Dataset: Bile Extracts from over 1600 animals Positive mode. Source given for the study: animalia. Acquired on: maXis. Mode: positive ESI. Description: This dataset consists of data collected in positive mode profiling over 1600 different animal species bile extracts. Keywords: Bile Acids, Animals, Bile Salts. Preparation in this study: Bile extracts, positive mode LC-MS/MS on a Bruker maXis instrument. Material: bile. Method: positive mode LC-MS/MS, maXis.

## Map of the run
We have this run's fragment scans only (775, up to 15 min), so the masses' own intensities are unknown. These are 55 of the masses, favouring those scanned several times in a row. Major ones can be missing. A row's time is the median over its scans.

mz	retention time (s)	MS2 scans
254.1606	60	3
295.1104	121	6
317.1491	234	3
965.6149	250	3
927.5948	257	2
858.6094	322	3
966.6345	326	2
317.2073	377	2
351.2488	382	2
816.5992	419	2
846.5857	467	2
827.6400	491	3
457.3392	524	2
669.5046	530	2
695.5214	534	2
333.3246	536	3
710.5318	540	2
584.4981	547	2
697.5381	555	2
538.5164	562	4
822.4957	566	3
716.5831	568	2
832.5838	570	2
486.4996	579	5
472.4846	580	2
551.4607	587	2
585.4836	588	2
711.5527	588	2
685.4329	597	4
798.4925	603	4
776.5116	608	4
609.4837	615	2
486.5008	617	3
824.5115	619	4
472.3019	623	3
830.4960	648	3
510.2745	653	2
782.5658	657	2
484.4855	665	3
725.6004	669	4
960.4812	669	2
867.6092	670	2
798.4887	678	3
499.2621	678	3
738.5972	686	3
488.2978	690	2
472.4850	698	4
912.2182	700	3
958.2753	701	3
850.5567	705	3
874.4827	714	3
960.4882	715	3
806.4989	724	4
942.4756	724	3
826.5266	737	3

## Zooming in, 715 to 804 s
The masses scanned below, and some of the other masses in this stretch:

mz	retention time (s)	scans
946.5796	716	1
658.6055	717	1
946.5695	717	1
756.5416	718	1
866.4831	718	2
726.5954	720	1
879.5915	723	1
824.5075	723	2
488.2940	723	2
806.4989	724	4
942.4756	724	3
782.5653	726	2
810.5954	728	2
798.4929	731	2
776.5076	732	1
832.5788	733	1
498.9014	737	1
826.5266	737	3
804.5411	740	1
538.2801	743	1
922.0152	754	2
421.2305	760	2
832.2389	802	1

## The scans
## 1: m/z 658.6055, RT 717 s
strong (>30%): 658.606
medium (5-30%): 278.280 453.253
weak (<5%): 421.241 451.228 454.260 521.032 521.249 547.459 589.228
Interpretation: Tentative composition C41H81NNaO3+. Another ion of the same compound would help confirm this.

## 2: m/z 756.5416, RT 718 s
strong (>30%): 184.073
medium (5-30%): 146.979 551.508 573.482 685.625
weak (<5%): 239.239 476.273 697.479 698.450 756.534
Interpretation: Ion C42H79NO8P+, likely [M+H]+ of C42H78NO8P; structure open. (p = 0.81). Likely class: Glycerophospholipids.
Assigned peaks:
  m/z 184.073 C5H15NO4P+
  m/z 239.239 C16H31O+
  m/z 476.273 C23H43NO7P+
  m/z 551.508 C35H67O4+
  m/z 697.479 C39H70O8P+ loss of C3H9N

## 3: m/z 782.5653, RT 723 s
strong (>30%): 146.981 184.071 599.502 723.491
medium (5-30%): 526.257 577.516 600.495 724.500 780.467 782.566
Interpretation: Ion C42H82NNaO8P+, likely [M+Na]+ of C42H82NO8P; structure open. (p = 0.93). Likely class: Glycerophospholipids.
Assigned peaks:
  m/z 146.981 C2H5NaO4P+
  m/z 600.495 C36H67NNaO4+ loss of C6H15O4P
  m/z 723.491 C39H73NaO8P+ loss of C3H9N
  m/z 782.566 C42H82NNaO8P+ (precursor)

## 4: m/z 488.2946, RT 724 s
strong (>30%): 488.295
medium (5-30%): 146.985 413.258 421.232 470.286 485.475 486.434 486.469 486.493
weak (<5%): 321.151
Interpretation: Tentative composition C26H43NNaO6+. A better scan would help confirm this.

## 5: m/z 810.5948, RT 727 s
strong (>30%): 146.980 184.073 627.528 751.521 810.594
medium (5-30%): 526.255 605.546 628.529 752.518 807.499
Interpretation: Composition C46H85NO8P+; not identified further. (p = 0.96). Likely class: Glycerophospholipids.
Assigned peaks:
  m/z 184.073 C5H15NO4P+
  m/z 751.521 C43H76O8P+ loss of C3H9N
  m/z 752.518 C42H75NO8P+ loss of C4H10
  m/z 810.594 C46H85NO8P+ (precursor)

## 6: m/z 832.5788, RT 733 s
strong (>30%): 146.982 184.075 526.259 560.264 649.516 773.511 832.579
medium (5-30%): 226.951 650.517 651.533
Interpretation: Tentative composition C48H83NO8P+. (p = 0.76). Likely class: Glycerophospholipids.
Assigned peaks:
  m/z 526.259 C26H41NO8P+
  m/z 773.511 C45H74O8P+ loss of C3H9N
  m/z 832.579 C48H83NO8P+ (precursor)

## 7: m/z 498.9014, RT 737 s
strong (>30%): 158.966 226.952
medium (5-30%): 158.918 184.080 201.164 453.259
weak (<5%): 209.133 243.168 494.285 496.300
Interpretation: Reads as salt cluster ion. A better scan would help confirm this. (p = 0.72)

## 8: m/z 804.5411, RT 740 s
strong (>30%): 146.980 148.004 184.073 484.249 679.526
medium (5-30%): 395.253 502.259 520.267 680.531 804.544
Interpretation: Tentative composition C46H79NO8P+. A better scan would help confirm this. (p = 0.63).
Assigned peaks:
  m/z 484.249 C24H39NO7P+
  m/z 502.259 C24H41NO8P+

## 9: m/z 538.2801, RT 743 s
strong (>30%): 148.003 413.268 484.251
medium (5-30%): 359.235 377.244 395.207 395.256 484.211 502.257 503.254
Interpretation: Formula C26H45NO7S, ion [M+Na]+. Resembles Taurocholic acid (CC(CCC(=O)NCCS(=O)(=O)O)C1CCC2C3C(O)CC4CC(O)CCC4(C)C3CC(O)C12C) but not peak for peak; possibly an isomer.

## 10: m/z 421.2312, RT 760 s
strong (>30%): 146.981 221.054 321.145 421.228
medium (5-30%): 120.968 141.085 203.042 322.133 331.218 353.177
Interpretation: C18H39O7P, [M+Na]+: Tri(butoxyethyl)phosphate or an isomer (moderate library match). CCCCOCCOP(=O)(OCCOCCCC)OCCOCCCC. (Organic acids and derivatives > Organic phosphoric acids and derivatives).
Assigned peaks:
  m/z 120.968 C2H2O4P+
  m/z 146.981 C2H5NaO4P+
  m/z 203.042 C6H13NaO4P+
  m/z 321.145 C12H27NaO6P+ loss of C6H12O
  m/z 421.228 C18H39NaO7P+ (precursor)

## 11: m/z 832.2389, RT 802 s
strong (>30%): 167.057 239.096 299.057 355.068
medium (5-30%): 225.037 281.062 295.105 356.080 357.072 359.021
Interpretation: Reads as siloxane background ion. A better scan would help confirm this. (p = 0.77)

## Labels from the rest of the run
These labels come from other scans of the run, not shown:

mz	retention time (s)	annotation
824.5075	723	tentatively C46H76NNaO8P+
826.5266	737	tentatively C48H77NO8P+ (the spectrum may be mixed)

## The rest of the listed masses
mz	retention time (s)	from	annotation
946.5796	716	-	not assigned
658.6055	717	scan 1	tentatively C41H81NNaO3+
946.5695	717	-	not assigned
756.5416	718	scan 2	probably C42H78NO8P [M+H]+
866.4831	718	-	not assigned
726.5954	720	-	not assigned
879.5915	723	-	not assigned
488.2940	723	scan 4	tentatively C26H43NNaO6+
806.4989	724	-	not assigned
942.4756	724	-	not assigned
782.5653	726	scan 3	probably C42H82NO8P [M+Na]+
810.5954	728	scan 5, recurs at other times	C46H85NO8P+ (perhaps background, or a peak's tail)
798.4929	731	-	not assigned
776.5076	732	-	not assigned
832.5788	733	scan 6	tentatively C48H83NO8P+
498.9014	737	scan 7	probably a salt cluster ion
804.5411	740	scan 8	tentatively C46H79NO8P+
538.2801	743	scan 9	tentatively Taurocholic acid or an isomer, C26H45NO7S [M+Na]+
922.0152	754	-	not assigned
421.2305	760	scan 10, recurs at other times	tentatively Tri(butoxyethyl)phosphate or an isomer, C18H39O7P [M+Na]+, usually a lab contaminant (perhaps background, or a peak's tail)
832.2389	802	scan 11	probably a siloxane background ion